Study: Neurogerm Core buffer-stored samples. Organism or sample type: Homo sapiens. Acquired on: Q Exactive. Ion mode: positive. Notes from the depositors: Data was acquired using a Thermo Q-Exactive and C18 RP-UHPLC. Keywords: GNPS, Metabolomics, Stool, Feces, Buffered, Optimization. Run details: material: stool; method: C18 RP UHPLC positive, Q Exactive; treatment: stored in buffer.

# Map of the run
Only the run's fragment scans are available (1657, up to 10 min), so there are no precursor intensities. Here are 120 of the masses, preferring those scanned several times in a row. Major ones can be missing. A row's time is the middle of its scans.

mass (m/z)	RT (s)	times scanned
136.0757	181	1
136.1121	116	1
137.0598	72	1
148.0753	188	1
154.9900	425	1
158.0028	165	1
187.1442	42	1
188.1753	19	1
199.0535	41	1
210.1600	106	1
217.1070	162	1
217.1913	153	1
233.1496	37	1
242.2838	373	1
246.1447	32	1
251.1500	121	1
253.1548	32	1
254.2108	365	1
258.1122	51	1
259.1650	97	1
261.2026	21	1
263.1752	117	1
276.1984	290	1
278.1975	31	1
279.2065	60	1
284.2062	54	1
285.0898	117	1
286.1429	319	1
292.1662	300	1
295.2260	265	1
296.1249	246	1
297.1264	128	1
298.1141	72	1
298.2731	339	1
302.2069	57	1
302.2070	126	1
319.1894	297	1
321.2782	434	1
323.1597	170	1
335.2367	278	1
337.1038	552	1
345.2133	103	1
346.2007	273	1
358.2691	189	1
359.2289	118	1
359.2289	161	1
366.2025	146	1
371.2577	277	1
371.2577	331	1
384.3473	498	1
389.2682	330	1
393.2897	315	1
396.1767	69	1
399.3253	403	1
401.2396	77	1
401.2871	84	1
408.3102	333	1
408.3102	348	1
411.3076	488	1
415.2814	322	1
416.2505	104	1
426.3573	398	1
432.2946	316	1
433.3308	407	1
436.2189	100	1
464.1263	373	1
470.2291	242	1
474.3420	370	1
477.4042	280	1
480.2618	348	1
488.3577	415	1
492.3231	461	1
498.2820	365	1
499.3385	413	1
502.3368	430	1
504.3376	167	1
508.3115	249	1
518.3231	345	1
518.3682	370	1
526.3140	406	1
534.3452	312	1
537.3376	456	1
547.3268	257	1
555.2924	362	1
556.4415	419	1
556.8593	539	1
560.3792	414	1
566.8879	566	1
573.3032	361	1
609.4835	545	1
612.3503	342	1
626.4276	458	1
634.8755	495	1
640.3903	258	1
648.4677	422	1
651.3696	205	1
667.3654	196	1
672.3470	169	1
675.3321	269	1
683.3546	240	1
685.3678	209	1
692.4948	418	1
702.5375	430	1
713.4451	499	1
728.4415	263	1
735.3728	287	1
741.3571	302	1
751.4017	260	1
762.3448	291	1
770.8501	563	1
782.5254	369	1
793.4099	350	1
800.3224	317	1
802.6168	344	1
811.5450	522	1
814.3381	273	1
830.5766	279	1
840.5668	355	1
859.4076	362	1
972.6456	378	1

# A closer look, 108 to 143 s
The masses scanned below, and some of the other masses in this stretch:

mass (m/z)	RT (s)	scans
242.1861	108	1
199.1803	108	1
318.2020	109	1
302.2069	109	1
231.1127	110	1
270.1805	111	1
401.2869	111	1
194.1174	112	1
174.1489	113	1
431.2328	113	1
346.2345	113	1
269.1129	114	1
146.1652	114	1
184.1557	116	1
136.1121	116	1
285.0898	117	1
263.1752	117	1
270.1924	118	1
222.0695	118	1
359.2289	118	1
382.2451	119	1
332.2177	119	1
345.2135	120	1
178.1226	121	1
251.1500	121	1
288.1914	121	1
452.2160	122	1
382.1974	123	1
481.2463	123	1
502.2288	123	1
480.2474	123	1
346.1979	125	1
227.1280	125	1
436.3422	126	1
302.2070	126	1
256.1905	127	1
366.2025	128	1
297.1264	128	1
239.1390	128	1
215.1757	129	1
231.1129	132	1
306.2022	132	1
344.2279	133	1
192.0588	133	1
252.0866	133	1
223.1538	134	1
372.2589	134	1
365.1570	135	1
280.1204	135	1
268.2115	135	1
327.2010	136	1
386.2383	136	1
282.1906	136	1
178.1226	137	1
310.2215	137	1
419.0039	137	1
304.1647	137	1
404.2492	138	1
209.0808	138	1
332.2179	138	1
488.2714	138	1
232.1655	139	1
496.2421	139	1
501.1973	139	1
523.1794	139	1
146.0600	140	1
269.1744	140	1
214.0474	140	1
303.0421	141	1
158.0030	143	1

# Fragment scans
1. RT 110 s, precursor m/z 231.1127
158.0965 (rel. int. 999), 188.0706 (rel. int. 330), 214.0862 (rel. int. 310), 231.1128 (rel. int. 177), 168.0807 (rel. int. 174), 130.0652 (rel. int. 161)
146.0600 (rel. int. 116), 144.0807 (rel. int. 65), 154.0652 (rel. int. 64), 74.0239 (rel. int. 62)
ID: C13H14N2O2, seen as [M+H]+. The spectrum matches Tetrahydroharman-3-carboxylic acid, CC1NC(C(=O)O)Cc2c1[nH]c1ccccc21 (MSI level 2).
Assigned peaks: 74.0239 C2H4NO2+ loss of C11H11N; 130.0652 C9H8N+ indolylmethyl (quinolinium); 144.0807 C10H10N+ loss of C3H5NO2; 146.0600 C9H8NO+ loss of C4H7NO; 154.0652 C11H8N+ loss of C2H7NO2; 158.0965 C11H12N+ loss of C2H3NO2; 168.0807 C12H10N+ loss of CH5NO2; 188.0706 C11H10NO2+ loss of C2H5N; 214.0862 C13H12NO2+ loss of NH3; 231.1128 precursor

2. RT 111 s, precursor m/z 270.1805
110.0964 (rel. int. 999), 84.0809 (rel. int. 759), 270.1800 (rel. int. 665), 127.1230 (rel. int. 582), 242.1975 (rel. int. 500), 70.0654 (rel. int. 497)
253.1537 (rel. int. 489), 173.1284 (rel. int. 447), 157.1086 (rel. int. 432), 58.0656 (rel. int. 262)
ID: C13H24N3O3+; most likely C13H23N3O3 as [M+H]+. No structure assigned. Confidence 0.96. Class: Carboxylic acids and derivatives.
Assigned peaks: 58.0656 C3H8N+; 70.0654 C4H8N+; 84.0809 C5H10N+ loss of C8H14N2O3; 110.0964 C7H12N+ loss of C6H12N2O3; 127.1230 C7H15N2+ loss of C6H9NO3; 173.1284 C8H17N2O2+ loss of C5H7NO; 253.1537 C13H21N2O3+ loss of NH3; 270.1800 precursor

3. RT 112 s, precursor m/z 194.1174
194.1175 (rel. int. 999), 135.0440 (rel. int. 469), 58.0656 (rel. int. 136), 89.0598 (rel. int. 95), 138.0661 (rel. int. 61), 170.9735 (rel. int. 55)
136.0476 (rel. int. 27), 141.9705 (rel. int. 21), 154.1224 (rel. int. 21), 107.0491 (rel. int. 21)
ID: The ion is C11H16NO2+. Confidence 0.99.
Possible structures for C11H16NO2 [M]+ (probability): (4-carboxyphenyl)methyl-trimethylazanium, C[N+](C)(C)Cc1ccc(C(=O)O)cc1, p=15%; C[N+](C)(C)CC(=O)c1ccc(O)cc1 (in silico), p=7%; other, p=78%
Assigned peaks: 58.0656 C3H8N+ loss of C8H8O2; 107.0491 C7H7O+ loss of C4H9NO; 135.0440 C8H7O2+ loss of C3H9N; 194.1175 precursor

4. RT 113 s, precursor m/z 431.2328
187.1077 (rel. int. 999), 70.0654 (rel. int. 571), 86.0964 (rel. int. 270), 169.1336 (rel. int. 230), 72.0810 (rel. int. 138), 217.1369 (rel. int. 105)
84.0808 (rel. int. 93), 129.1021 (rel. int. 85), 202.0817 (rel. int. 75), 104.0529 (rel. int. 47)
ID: C19H35N4O5S+; most likely C19H34N4O5S as [M+H]+. No structure assigned. Confidence 0.98. Class: Polypeptides.
Assigned peaks: 70.0654 C4H8N+; 72.0810 C4H10N+; 84.0808 C5H10N+; 86.0964 C5H12N+; 104.0529 C4H10NS+; 129.1021 C6H13N2O+; 169.1336 C9H17N2O+; 187.1077 C8H15N2O3+; 202.0817 C7H12N3O4+; 217.1369 C10H21N2OS+

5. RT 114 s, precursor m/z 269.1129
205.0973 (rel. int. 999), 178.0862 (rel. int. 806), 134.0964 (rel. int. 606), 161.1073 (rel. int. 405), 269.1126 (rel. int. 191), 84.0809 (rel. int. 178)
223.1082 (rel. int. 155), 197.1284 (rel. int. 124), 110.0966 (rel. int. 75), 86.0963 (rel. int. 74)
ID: C12H17N2O5+; most likely C12H16N2O5 as [M+H]+. No structure assigned. Confidence 0.98.
Possible structures for C12H16N2O5 [M+H]+ (probability): NC(CCCCn1c(C=O)ccc1C(=O)O)C(=O)O (in silico), p=18%; other, p=82%
Assigned peaks: 84.0809 C5H10N+ loss of C7H7NO5; 86.0963 C5H12N+ loss of C7H5NO5; 110.0966 C7H12N+ loss of C5H5NO5; 134.0964 C9H12N+ loss of C3H5NO5; 161.1073 C10H13N2+ loss of C2H4O5; 178.0862 C10H12NO2+ loss of C2H5NO3; 197.1284 C10H17N2O2+ loss of C2O3; 205.0973 C11H13N2O2+ loss of CH2O2 + H2O; 223.1082 C11H15N2O3+ loss of CH2O2; 269.1126 precursor

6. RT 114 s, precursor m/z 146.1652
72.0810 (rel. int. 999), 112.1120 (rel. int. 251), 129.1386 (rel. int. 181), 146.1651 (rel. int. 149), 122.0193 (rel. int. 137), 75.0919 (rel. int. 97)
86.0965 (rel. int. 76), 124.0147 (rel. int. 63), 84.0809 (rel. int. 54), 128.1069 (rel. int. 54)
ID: Ion formula probably C7H20N3+. The call may need more than this one scan. Confidence 0.61.
Possible structures for C7H19N3 [M+H]+ (probability): spermidine, NCCCCNCCCN, p=50%; other, p=50%
Assigned peaks: 72.0810 C4H10N+ loss of C3H10N2; 75.0919 C3H11N2+ loss of C4H9N; 86.0965 C5H12N+ loss of C2H8N2; 129.1386 C7H17N2+ loss of NH3; 146.1651 precursor

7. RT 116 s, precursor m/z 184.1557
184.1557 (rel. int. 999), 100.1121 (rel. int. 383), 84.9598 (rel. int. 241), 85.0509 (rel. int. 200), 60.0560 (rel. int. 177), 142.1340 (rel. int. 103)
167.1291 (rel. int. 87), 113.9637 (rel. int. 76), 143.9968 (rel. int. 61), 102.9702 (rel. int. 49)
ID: Precursor loses NH3 to 167.1291. Fragments with one fitting formula: 167.1291 C8H15N4+, 142.1340 C7H16N3+.

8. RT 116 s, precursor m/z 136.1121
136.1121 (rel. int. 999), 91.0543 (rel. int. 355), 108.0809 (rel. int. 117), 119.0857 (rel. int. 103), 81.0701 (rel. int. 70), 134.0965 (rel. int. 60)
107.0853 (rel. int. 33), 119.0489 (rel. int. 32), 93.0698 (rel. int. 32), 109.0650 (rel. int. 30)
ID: The ion is C9H14N+. Confidence 1.00.
Assigned peaks: 81.0701 C6H9+ loss of C3H5N; 91.0543 C7H7+ loss of C2H7N; 93.0698 C7H9+ loss of C2H5N; 107.0853 C8H11+ loss of CH3N; 108.0809 C7H10N+ loss of C2H4; 119.0857 C9H11+ loss of NH3; 136.1121 precursor

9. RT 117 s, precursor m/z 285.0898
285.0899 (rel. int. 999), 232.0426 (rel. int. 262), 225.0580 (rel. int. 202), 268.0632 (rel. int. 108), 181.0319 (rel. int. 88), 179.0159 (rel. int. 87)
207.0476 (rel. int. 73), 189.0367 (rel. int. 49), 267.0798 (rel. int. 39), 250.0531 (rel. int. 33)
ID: C12H17N2O4S+; most likely C12H16N2O4S as [M+H]+. No structure assigned. Confidence 0.86.
Assigned peaks: 179.0159 C9H7O2S+ loss of C3H10N2O2; 181.0319 C9H9O2S+ loss of C3H8N2O2; 189.0367 C11H9OS+; 207.0476 C11H11O2S+ loss of CH6N2O2; 225.0580 C11H13O3S+ loss of CH4N2O; 232.0426 C12H10NO2S+ loss of 2 H2O + NH3; 250.0531 C12H12NO3S+ loss of H2O + NH3; 267.0798 C12H15N2O3S+ loss of H2O; 268.0632 C12H14NO4S+ loss of NH3; 285.0899 precursor

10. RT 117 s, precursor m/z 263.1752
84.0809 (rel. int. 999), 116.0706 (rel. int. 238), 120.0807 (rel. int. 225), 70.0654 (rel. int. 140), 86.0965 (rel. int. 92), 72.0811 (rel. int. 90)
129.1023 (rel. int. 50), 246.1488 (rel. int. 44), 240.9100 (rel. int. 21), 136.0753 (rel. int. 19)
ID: The ion is C15H23N2O2+. Confidence 0.94.
Assigned peaks: 70.0654 C4H8N+ loss of C11H15NO2; 72.0811 C4H10N+ loss of C11H13NO2; 84.0809 C5H10N+ loss of C10H13NO2; 86.0965 C5H12N+ loss of C10H11NO2; 116.0706 C5H10NO2+ loss of C10H13N; 120.0807 C8H10N+ loss of C7H13NO2; 129.1023 C6H13N2O+ loss of C9H10O; 246.1488 C15H20NO2+ loss of NH3

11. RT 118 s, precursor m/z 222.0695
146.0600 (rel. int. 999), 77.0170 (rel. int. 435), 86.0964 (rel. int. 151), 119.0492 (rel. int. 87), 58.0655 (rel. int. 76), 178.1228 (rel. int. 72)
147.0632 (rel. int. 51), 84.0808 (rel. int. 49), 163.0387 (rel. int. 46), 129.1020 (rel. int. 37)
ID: C10H12N3OS+; most likely C10H11N3OS as [M+H]+. No structure assigned. Confidence 0.74.
Assigned peaks: 58.0655 C3H8N+ loss of C7H4N2OS; 119.0492 C8H7O+ loss of C2H5N3S; 146.0600 C9H8NO+ loss of CH4N2S

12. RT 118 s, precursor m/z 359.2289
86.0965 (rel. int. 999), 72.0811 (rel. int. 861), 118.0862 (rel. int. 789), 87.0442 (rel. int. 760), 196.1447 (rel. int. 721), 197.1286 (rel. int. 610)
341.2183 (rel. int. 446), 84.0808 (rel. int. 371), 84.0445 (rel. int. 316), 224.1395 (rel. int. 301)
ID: C16H31N4O5+; most likely C16H30N4O5 as [M+H]+. No structure assigned. Confidence 0.96.
Assigned peaks: 72.0811 C4H10N+; 84.0445 C4H6NO+; 84.0808 C5H10N+; 86.0965 C5H12N+; 87.0442 C4H7O2+; 118.0862 C5H12NO2+; 196.1447 C10H18N3O+ loss of C6H13NO4; 197.1286 C10H17N2O2+ loss of C6H14N2O3; 224.1395 C11H18N3O2+ loss of C5H13NO3; 341.2183 C16H29N4O4+ loss of H2O

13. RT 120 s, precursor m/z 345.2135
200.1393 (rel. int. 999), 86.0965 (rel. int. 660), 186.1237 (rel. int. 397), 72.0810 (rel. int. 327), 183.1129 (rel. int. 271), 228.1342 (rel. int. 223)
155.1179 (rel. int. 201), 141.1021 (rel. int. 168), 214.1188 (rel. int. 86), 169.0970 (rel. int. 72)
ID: C15H29N4O5+; most likely C15H28N4O5 as [M+H]+. No structure assigned. Confidence 0.98.
Assigned peaks: 72.0810 C4H10N+; 86.0965 C5H12N+; 141.1021 C7H13N2O+; 155.1179 C8H15N2O+ loss of C7H14N2O4; 169.0970 C8H13N2O2+ loss of C7H16N2O3; 183.1129 C9H15N2O2+ loss of C6H14N2O3; 186.1237 C8H16N3O2+ loss of C7H13NO3; 200.1393 C9H18N3O2+ loss of C6H11NO3; 214.1188 C9H16N3O3+ loss of C6H13NO2; 228.1342 C10H18N3O3+ loss of C5H11NO2

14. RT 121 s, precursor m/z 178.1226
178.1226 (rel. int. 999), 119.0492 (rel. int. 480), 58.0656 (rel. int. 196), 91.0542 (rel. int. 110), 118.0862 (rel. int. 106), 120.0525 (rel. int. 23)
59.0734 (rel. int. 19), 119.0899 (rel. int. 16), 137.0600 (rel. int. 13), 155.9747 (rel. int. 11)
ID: The ion is C11H16NO+. Confidence 1.00. Class: Benzene and substituted derivatives.
Possible structures for C11H16NO [M]+ (probability): (3-formylphenyl)methyl-trimethylazanium, C[N+](C)(C)Cc1cccc(C=O)c1, p=34%; (2-formylphenyl)methyl-trimethylazanium, C[N+](C)(C)Cc1ccccc1C=O, p=27%; trimethyl(phenacyl)azanium, C[N+](C)(C)CC(=O)c1ccccc1, p=16%; (4-formylphenyl)methyl-trimethylazanium, C[N+](C)(C)Cc1ccc(C=O)cc1, p=4%; other, p=19%
Assigned peaks: 58.0656 C3H8N+ loss of C8H8O; 91.0542 C7H7+ loss of C4H9NO; 119.0492 C8H7O+ loss of C3H9N; 178.1226 precursor

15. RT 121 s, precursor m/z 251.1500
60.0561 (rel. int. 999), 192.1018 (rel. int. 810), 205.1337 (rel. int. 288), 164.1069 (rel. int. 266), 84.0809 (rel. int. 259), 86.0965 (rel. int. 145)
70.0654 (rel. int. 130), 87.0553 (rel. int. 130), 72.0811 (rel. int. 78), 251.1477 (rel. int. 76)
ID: Ion formula probably C12H19N4O2+. Confidence 0.53.
Assigned peaks: 70.0654 C4H8N+ loss of C8H11N3O2; 72.0811 C4H10N+ loss of C8H9N3O2; 84.0809 C5H10N+ loss of C7H9N3O2; 86.0965 C5H12N+ loss of C7H7N3O2; 87.0553 C3H7N2O+ loss of C9H12N2O; 164.1069 C10H14NO+ loss of C2H5N3O; 192.1018 C11H14NO2+ loss of CH5N3; 251.1477 precursor

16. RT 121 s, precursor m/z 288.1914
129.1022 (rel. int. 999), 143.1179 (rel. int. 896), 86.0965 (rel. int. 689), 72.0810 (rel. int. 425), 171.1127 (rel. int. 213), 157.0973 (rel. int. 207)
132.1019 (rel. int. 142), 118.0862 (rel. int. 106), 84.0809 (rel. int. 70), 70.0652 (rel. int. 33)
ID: C13H26N3O4+; most likely C13H25N3O4 as [M+H]+. No structure assigned. Confidence 0.95. Class: Carboxylic acids and derivatives.
Possible structures for C13H25N3O4 [M+H]+ (probability): Gly-Val-Leu, CC(C)CC(NC(=O)C(NC(=O)CN)C(C)C)C(=O)O, p=32%; Gly-Val-Ile, CCC(C)C(NC(=O)C(NC(=O)CN)C(C)C)C(=O)O, p=7%; other, p=61%
Assigned peaks: 72.0810 C4H10N+; 84.0809 C5H10N+; 86.0965 C5H12N+; 118.0862 C5H12NO2+ loss of C8H14N2O2; 129.1022 C6H13N2O+ loss of C7H13NO3; 132.1019 C6H14NO2+ loss of C7H12N2O2; 143.1179 C7H15N2O+ loss of C6H11NO3; 157.0973 C7H13N2O2+ loss of C6H13NO2; 171.1127 C8H15N2O2+ loss of C5H11NO2

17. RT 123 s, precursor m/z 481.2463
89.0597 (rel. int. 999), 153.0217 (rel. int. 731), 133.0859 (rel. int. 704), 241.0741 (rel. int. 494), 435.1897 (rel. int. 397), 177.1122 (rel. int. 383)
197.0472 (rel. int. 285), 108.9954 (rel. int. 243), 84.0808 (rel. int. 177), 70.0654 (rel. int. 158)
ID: Fragments with one fitting formula: 133.0859 C6H13O3+, 89.0597 C4H9O2+, 84.0808 C5H10N+, 70.0654 C4H8N+. Often a marker: 133.0859 (polyethylene glycol unit), 89.0597 (polyethylene glycol unit), 84.0808 (lysine or pipecolate immonium); isomers are possible.

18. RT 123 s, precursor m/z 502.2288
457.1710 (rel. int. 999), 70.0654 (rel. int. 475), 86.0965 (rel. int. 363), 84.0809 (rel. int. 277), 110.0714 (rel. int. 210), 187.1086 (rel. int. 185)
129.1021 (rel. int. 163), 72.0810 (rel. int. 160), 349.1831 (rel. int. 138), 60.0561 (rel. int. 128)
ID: Precursor loses C2H7N to 457.1710. Fragments with one fitting formula: 129.1021 C6H13N2O+, 110.0714 C5H8N3+, 86.0965 C5H12N+, 84.0809 C5H10N+, 72.0810 C4H10N+, 70.0654 C4H8N+. Often a marker: 110.0714 (histidine immonium), 86.0965 (leucine or isoleucine immonium), 84.0809 (lysine or pipecolate immonium); isomers are possible. Ranked ion formulas (unconfirmed): C24H32N5O7+, score 0.12.

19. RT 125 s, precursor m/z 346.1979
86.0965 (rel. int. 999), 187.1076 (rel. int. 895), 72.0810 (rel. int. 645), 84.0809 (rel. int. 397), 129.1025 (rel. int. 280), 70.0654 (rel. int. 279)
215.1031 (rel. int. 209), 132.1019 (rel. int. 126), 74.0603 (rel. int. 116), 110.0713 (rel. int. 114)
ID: C15H28N3O6+; most likely C15H27N3O6 as [M+H]+. No structure assigned. Confidence 0.93.
Possible structures for C15H27N3O6 [M+H]+ (probability): Val-Asp-Ile, CCC(C)C(NC(=O)C(CC(=O)O)NC(=O)C(N)C(C)C)C(=O)O, p=9%; Val-Asp-Leu, CC(C)CC(NC(=O)C(CC(=O)O)NC(=O)C(N)C(C)C)C(=O)O, p=7%; other, p=84%
Assigned peaks: 70.0654 C4H8N+; 72.0810 C4H10N+; 74.0603 C3H8NO+; 84.0809 C5H10N+; 86.0965 C5H12N+; 110.0713 C5H8N3+; 129.1025 C6H13N2O+; 132.1019 C6H14NO2+; 187.1076 C8H15N2O3+ loss of C7H13NO3; 215.1031 C9H15N2O4+ loss of C6H13NO2

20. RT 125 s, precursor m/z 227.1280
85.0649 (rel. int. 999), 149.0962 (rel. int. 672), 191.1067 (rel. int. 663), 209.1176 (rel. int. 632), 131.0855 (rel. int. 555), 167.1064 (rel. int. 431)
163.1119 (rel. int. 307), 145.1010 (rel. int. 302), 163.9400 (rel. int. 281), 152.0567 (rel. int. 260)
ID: Precursor loses H2O to 209.1176, 2 H2O to 191.1067, C2H4O2 to 167.1064, CH2O2 + H2O to 163.1119. Fragments with one fitting formula: 163.1119 C11H15O+, 149.0962 C10H13O+, 85.0649 C5H9O+.

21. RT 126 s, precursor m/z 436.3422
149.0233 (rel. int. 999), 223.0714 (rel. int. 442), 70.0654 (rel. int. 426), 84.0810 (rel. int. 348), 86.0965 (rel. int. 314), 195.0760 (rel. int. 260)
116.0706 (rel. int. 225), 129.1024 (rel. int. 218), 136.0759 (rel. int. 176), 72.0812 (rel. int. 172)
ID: The ion is C26H46NO4+. Confidence 0.99.
Assigned peaks: 149.0233 C8H5O3+

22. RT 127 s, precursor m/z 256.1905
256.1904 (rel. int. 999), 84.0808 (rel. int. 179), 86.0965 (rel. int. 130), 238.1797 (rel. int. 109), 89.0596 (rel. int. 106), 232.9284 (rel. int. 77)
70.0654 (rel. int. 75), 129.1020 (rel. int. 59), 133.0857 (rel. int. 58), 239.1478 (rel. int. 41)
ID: C14H26NO3+; most likely C14H25NO3 as [M+H]+. No structure assigned. Confidence 0.80.
Assigned peaks: 70.0654 C4H8N+ loss of C10H18O3; 84.0808 C5H10N+ loss of C9H16O3; 86.0965 C5H12N+ loss of C9H14O3; 238.1797 C14H24NO2+ loss of H2O; 256.1904 precursor

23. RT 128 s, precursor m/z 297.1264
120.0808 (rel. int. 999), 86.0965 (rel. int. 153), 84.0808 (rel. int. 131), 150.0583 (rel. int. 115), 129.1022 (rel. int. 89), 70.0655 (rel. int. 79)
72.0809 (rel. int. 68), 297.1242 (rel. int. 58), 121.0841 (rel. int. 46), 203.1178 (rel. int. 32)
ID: Formula C14H20N2O3S, ion [M+H]+. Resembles H-Phe-Met-OH (CSCCC(NC(=O)C(N)Cc1ccccc1)C(=O)O) but not peak for peak; possibly an isomer.
Assigned peaks: 70.0655 C4H8N+; 72.0809 C4H10N+; 84.0808 C5H10N+; 86.0965 C5H12N+; 120.0808 C8H10N+ loss of C6H11NO3S; 150.0583 C5H12NO2S+ loss of C9H9NO; 203.1178 C12H15N2O+ loss of C2H6O2S; 297.1242 precursor

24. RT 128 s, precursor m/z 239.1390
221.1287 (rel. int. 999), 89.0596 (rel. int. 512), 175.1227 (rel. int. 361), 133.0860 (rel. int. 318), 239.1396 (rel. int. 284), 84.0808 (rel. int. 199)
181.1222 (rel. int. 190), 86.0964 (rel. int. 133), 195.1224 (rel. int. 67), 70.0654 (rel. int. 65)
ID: C12H19N2O3+; most likely C12H18N2O3 as [M+H]+. No structure assigned. Confidence 0.89.
Assigned peaks: 70.0654 C4H8N+ loss of C8H11NO3; 84.0808 C5H10N+ loss of C7H9NO3; 86.0964 C5H12N+ loss of C7H7NO3; 175.1227 C11H15N2+ loss of CH2O2 + H2O; 181.1222 C11H17O2+ loss of CH2N2O; 221.1287 C12H17N2O2+ loss of H2O; 239.1396 precursor

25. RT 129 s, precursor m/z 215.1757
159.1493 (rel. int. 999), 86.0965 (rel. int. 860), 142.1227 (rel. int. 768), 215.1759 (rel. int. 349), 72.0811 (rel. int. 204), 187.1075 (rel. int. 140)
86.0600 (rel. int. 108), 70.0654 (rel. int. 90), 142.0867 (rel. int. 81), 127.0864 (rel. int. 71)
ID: Likely N-[5-(propanoylamino)pentyl]propanamide, CCC(=O)NCCCCCNC(=O)CC (C11H22N2O2, [M+H]+). Confidence 0.73. Class: Carboxylic acids and derivatives.
Possible structures for C11H22N2O2 [M+H]+ (probability): N-[5-(propanoylamino)pentyl]propanamide, CCC(=O)NCCCCCNC(=O)CC, p=73%; other, p=27%
Assigned peaks: 70.0654 C4H8N+ loss of C7H15NO2; 72.0811 C4H10N+ loss of C7H13NO2; 86.0600 C4H8NO+ from *CNC(=O)CC; 86.0965 C5H12N+ loss of C6H11NO2; 127.0864 C6H11N2O+ loss of C5H12O; 142.0867 C7H12NO2+ loss of C4H11N; 142.1227 C8H16NO+ from *CCCCCNC(=O)CC; 159.1493 C8H19N2O+ from *NCCCCCNC(=O)CC; 215.1759 precursor

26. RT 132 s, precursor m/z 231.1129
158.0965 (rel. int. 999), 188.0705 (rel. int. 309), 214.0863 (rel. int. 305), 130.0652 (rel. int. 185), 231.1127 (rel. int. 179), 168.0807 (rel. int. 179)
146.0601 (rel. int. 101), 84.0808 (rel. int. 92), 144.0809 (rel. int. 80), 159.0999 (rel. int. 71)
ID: Neutral formula C13H14N2O2 ([M+H]+); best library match Tetrahydroharman-3-carboxylic acid, SMILES CC1NC(C(=O)O)Cc2c1[nH]c1ccccc21.
Assigned peaks: 130.0652 C9H8N+ indolylmethyl (quinolinium); 144.0809 C10H10N+ loss of C3H5NO2; 146.0601 C9H8NO+ loss of C4H7NO; 158.0965 C11H12N+ loss of C2H3NO2; 168.0807 C12H10N+ loss of CH5NO2; 188.0705 C11H10NO2+ loss of C2H5N; 214.0863 C13H12NO2+ loss of NH3; 231.1127 precursor

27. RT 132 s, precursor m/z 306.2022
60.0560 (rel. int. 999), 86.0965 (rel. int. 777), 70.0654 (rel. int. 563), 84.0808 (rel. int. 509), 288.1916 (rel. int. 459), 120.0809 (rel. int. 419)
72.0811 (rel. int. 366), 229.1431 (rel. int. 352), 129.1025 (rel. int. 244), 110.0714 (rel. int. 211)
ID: Ion formula probably C13H28N3O5+. Confidence 0.53.
Assigned peaks: 70.0654 C4H8N+; 72.0811 C4H10N+; 84.0808 C5H10N+; 86.0965 C5H12N+; 110.0714 C5H8N3+; 120.0809 C8H10N+; 129.1025 C6H13N2O+ loss of C7H15NO4; 229.1431 C12H21O4+ loss of CH7N3O; 288.1916 C13H26N3O4+ loss of H2O

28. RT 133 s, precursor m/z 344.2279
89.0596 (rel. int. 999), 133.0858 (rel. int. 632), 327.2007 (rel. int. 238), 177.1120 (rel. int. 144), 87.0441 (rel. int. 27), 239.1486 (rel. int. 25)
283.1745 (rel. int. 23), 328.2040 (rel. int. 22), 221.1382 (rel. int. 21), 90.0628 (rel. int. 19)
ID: [M+NH4]+ of C14H30O8: heptaethylene glycol, OCCOCCOCCOCCOCCOCCOCCO. Confidence 0.96.
Possible structures for C14H30O8 [M+NH4]+ (probability): heptaethylene glycol, OCCOCCOCCOCCOCCOCCOCCO, p=96%; other, p=4%
Assigned peaks: 89.0596 C4H9O2+ from *CCOCCO; 133.0858 C6H13O3+ from *CCOCCOCCO; 177.1120 C8H17O4+ from *CCOCCOCCOCCO; 327.2007 C14H31O8+ loss of NH3

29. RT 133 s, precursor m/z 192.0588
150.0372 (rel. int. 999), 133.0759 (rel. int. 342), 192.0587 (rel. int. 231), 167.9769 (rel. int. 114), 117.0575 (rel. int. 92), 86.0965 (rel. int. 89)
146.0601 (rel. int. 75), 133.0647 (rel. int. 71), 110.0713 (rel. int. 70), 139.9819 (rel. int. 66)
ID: C9H10N3S+; most likely C9H9N3S as [M+H]+. No structure assigned. Confidence 0.97.
Possible structures for C9H9N3S [M+H]+ (probability): Amiphenazole, Nc1nc(N)c(-c2ccccc2)s1, p=46%; 5-pyridin-3-yl-2-thia-4-azabicyclo[3.1.0]hex-3-en-3-amine, NC1=NC2(c3cccnc3)CC2S1, p=3%; other, p=51%
Assigned peaks: 110.0713 C5H8N3+ loss of C4H2S; 133.0759 C8H9N2+ loss of CHNS; 150.0372 C8H8NS+ loss of CH2N2; 192.0587 precursor

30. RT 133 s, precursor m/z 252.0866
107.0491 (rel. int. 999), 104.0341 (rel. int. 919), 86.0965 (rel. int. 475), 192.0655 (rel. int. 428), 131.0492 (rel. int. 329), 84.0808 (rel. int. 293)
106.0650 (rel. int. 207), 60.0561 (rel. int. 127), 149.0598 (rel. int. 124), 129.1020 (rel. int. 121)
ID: C12H14NO5+; most likely C12H13NO5 as [M+H]+. No structure assigned. Confidence 0.95.
Possible structures for C12H13NO5 [M+H]+ (probability): O=C(O)CC(=O)NC(CC(=O)O)c1ccccc1 (in silico), p=17%; other, p=83%
Assigned peaks: 84.0808 C5H10N+ loss of C7H4O5; 104.0341 C3H6NO3+ loss of C9H8O2; 106.0650 C7H8N+ loss of C5H6O5; 107.0491 C7H7O+ loss of C5H7NO4; 131.0492 C9H7O+ loss of C3H7NO4; 149.0598 C9H9O2+ loss of C3H5NO3; 192.0655 C10H10NO3+ loss of C2H4O2

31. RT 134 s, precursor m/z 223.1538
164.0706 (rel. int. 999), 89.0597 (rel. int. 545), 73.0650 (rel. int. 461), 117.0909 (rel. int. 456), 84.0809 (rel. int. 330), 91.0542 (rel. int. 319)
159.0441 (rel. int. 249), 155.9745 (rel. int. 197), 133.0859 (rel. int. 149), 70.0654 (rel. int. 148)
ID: Fragments with one fitting formula: 133.0859 C6H13O3+, 117.0909 C6H13O2+, 89.0597 C4H9O2+, 84.0809 C5H10N+, 73.0650 C4H9O+, 70.0654 C4H8N+. Often a marker: 89.0597 (polyethylene glycol unit), 84.0809 (lysine or pipecolate immonium); isomers are possible.

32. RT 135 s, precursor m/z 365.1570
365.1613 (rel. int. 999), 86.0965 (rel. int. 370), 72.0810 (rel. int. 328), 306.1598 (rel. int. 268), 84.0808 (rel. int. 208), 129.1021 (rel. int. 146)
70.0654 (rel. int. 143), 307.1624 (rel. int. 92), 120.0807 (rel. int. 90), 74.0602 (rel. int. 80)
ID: Elutes with scan 28, and together they fit one molecule, C14H30O8, as [M+NH4]+ there and [M+K]+ here. Without that clue: Fragments with one fitting formula: 129.1021 C6H13N2O+, 120.0807 C8H10N+, 86.0965 C5H12N+, 84.0808 C5H10N+, 74.0602 C3H8NO+, 72.0810 C4H10N+, 70.0654 C4H8N+. Often a marker: 120.0807 (phenylalanine immonium), 86.0965 (leucine or isoleucine immonium), 84.0808 (lysine or pipecolate immonium); isomers are possible.

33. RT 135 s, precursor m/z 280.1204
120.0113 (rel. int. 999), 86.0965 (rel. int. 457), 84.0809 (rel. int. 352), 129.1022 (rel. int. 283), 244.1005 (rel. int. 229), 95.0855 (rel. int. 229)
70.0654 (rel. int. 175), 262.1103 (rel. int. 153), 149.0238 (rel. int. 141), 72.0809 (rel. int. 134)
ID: Precursor loses H2O to 262.1103, 2 H2O to 244.1005. Ranked ion formulas (unconfirmed): C11H22NO5S+, score 0.88. Top candidate: [M+H]+ of C11H21NO5S. Assuming C11H22NO5S+: assigned product ions: 262.1103 C11H20NO4S+, 244.1005 C11H18NO3S+, 149.0238 C8H5O3+, 120.0113 C3H6NO2S+, 95.0855 C7H11+, 86.0965 C5H12N+, 84.0809 C5H10N+, 72.0809 C4H10N+, 70.0654 C4H8N+.

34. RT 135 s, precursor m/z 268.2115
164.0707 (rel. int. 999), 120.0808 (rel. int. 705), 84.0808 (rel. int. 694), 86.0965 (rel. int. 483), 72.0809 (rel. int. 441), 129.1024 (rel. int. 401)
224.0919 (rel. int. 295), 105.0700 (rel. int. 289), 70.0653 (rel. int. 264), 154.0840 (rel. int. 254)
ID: Ion formula probably C12H30NO5+. The call may need more than this one scan. Confidence 0.74.
Assigned peaks: 105.0700 C8H9+

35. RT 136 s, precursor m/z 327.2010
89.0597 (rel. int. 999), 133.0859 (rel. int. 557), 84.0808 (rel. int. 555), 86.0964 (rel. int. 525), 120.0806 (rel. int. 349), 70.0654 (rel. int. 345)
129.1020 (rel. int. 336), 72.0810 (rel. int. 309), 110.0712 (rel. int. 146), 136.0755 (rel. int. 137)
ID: Appears at about the same time as scan 28, and together they fit one molecule, C14H30O8, as [M+NH4]+ there and [M+H]+ here. Going by this scan only: Fragments with one fitting formula: 133.0859 C6H13O3+, 120.0806 C8H10N+, 110.0712 C5H8N3+, 89.0597 C4H9O2+, 86.0964 C5H12N+, 84.0808 C5H10N+, 72.0810 C4H10N+, 70.0654 C4H8N+. Often a marker: 133.0859 (polyethylene glycol unit), 120.0806 (phenylalanine immonium), 89.0597 (polyethylene glycol unit); isomers are possible.

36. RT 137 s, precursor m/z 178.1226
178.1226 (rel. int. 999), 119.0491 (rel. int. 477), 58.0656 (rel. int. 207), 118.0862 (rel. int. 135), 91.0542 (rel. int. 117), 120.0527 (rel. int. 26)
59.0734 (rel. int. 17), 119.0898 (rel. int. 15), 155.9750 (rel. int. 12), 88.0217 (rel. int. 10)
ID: The ion is C11H16NO+. Confidence 1.00.
Possible structures for C11H16NO [M]+ (probability): (3-formylphenyl)methyl-trimethylazanium, C[N+](C)(C)Cc1cccc(C=O)c1, p=34%; (2-formylphenyl)methyl-trimethylazanium, C[N+](C)(C)Cc1ccccc1C=O, p=27%; trimethyl(phenacyl)azanium, C[N+](C)(C)CC(=O)c1ccccc1, p=16%; (4-formylphenyl)methyl-trimethylazanium, C[N+](C)(C)Cc1ccc(C=O)cc1, p=4%; other, p=19%
Assigned peaks: 58.0656 C3H8N+ loss of C8H8O; 91.0542 C7H7+ loss of C4H9NO; 119.0491 C8H7O+ loss of C3H9N; 178.1226 precursor

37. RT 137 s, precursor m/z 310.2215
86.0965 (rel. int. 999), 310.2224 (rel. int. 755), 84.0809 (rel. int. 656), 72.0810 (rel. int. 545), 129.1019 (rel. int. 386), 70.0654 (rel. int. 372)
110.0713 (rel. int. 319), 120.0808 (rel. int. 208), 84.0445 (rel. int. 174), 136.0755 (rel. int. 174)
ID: Fragments with one fitting formula: 136.0755 C8H10NO+, 120.0808 C8H10N+, 110.0713 C5H8N3+, 86.0965 C5H12N+, 84.0809 C5H10N+, 84.0445 C4H6NO+, 72.0810 C4H10N+, 70.0654 C4H8N+. Often a marker: 136.0755 (tyrosine immonium), 120.0808 (phenylalanine immonium), 110.0713 (histidine immonium); isomers are possible. Ranked ion formulas (unconfirmed): C14H32NO6+, score 0.28.

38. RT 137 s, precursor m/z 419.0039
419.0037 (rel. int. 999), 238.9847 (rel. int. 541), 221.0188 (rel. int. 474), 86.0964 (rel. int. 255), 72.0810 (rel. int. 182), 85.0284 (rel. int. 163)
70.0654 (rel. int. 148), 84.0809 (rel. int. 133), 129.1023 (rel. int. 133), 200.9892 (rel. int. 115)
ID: Fragments with one fitting formula: 129.1023 C6H13N2O+, 86.0964 C5H12N+, 85.0284 C4H5O2+, 84.0809 C5H10N+, 72.0810 C4H10N+, 70.0654 C4H8N+. Often a marker: 86.0964 (leucine or isoleucine immonium), 84.0809 (lysine or pipecolate immonium), 70.0654 (proline immonium); isomers are possible.

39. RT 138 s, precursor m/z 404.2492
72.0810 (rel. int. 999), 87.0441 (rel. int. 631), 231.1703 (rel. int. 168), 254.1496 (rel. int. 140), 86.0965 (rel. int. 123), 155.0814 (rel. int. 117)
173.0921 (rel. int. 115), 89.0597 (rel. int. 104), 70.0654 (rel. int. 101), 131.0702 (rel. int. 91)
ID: Ion formula probably C16H38NO10+. This ion alone may not settle the call. Confidence 0.56.
Assigned peaks: 70.0654 C4H8N+; 72.0810 C4H10N+; 86.0965 C5H12N+; 87.0441 C4H7O2+; 89.0597 C4H9O2+; 131.0702 C6H11O3+

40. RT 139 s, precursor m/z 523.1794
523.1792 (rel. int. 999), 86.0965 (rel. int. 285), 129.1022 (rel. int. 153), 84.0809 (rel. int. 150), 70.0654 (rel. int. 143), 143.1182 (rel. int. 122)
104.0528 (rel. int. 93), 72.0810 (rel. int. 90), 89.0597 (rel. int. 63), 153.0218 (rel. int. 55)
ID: Fragments with one fitting formula: 143.1182 C7H15N2O+, 129.1022 C6H13N2O+, 89.0597 C4H9O2+, 86.0965 C5H12N+, 84.0809 C5H10N+, 72.0810 C4H10N+, 70.0654 C4H8N+. Often a marker: 89.0597 (polyethylene glycol unit), 86.0965 (leucine or isoleucine immonium), 84.0809 (lysine or pipecolate immonium); isomers are possible.

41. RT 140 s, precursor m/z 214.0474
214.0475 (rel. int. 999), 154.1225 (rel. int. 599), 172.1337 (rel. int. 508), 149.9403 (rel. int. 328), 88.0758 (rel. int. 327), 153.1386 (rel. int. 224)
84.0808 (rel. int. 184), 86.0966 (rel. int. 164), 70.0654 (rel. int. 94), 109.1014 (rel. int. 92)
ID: The ion is C10H9NNaO3+. This ion alone may not settle the call. Some main peaks are unassigned, so the spectrum may be mixed.

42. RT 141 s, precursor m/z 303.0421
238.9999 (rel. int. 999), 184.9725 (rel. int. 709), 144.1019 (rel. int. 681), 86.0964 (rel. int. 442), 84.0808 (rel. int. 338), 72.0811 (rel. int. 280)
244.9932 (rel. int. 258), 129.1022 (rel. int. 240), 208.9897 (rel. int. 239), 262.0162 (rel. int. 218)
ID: Fragments with one fitting formula: 86.0964 C5H12N+, 84.0808 C5H10N+, 72.0811 C4H10N+. Often a marker: 86.0964 (leucine or isoleucine immonium), 84.0808 (lysine or pipecolate immonium); isomers are possible.

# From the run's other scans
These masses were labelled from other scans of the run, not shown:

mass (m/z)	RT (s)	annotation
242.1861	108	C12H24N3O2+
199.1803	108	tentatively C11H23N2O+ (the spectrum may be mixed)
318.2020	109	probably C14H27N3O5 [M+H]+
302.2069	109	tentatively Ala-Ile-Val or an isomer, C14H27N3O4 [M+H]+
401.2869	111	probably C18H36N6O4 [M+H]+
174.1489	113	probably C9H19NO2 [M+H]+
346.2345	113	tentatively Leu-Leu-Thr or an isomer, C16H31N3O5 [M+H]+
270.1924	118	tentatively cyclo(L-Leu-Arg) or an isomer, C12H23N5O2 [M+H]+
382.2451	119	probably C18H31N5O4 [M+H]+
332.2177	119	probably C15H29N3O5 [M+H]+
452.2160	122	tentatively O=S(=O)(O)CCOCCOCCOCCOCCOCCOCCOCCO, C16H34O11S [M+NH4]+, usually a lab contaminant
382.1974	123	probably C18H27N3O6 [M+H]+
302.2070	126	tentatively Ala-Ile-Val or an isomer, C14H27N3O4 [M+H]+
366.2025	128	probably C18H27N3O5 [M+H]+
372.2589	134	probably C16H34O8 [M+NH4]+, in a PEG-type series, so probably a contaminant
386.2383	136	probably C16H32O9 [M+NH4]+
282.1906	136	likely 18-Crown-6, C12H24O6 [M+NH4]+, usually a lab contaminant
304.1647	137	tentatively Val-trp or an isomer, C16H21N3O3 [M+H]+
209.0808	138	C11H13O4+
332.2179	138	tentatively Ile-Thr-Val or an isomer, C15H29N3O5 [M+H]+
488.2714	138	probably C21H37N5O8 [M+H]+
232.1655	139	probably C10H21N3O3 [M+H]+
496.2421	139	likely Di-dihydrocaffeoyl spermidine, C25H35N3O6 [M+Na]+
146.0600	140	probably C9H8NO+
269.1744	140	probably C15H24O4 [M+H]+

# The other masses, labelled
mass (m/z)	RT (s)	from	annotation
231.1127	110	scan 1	putatively Tetrahydroharman-3-carboxylic acid, C13H14N2O2 [M+H]+
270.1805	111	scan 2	probably C13H23N3O3 [M+H]+
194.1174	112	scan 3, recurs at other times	C11H16NO2+ (perhaps background, or a peak's tail)
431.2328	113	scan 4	probably C19H34N4O5S [M+H]+
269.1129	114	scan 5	probably C12H16N2O5 [M+H]+
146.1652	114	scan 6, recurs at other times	tentatively C7H20N3+ (perhaps background, or a peak's tail)
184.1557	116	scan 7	unlabelled
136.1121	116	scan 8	C9H14N+
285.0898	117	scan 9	probably C12H16N2O4S [M+H]+
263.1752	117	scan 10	C15H23N2O2+
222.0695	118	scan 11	probably C10H11N3OS [M+H]+
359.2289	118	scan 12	probably C16H30N4O5 [M+H]+
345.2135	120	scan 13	probably C15H28N4O5 [M+H]+
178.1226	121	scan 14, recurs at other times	C11H16NO+ (perhaps background, or a peak's tail)
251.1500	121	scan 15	tentatively C12H19N4O2+
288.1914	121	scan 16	probably C13H25N3O4 [M+H]+
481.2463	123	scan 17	unlabelled
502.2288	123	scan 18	unlabelled
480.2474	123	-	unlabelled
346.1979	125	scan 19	probably C15H27N3O6 [M+H]+
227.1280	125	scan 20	unlabelled
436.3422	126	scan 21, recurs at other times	C26H46NO4+ (perhaps background, or a peak's tail)
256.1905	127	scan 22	probably C14H25NO3 [M+H]+
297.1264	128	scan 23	tentatively H-Phe-Met-OH or an isomer, C14H20N2O3S [M+H]+
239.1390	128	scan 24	probably C12H18N2O3 [M+H]+
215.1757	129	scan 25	likely N-[5-(propanoylamino)pentyl]propanamide, C11H22N2O2 [M+H]+, usually a lab contaminant
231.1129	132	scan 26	putatively Tetrahydroharman-3-carboxylic acid, C13H14N2O2 [M+H]+
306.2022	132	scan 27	tentatively C13H28N3O5+
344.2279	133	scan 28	heptaethylene glycol, C14H30O8 [M+NH4]+, usually a lab contaminant
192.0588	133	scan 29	probably C9H9N3S [M+H]+
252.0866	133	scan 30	probably C12H13NO5 [M+H]+
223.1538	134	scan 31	unlabelled
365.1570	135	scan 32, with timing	probably [M+K]+ of the molecule that gives 344.2279 (heptaethylene glycol), usually a lab contaminant
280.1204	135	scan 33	unlabelled
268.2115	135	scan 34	tentatively C12H30NO5+
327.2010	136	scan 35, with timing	probably [M+H]+ of the molecule that gives 344.2279 (heptaethylene glycol), usually a lab contaminant
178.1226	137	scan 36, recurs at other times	C11H16NO+ (perhaps background, or a peak's tail)
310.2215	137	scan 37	unlabelled
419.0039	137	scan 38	unlabelled
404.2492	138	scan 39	tentatively C16H38NO10+
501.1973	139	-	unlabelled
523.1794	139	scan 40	unlabelled
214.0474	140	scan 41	probably C10H9NNaO3+ (the spectrum may be mixed)
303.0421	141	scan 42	unlabelled
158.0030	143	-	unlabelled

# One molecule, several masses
- At 133 s, 3 masses probably come from one molecule, heptaethylene glycol (C14H30O8), usually a lab contaminant: 344.2279 [M+NH4]+, 327.2010 [M+H]+ and 365.1570 [M+K]+.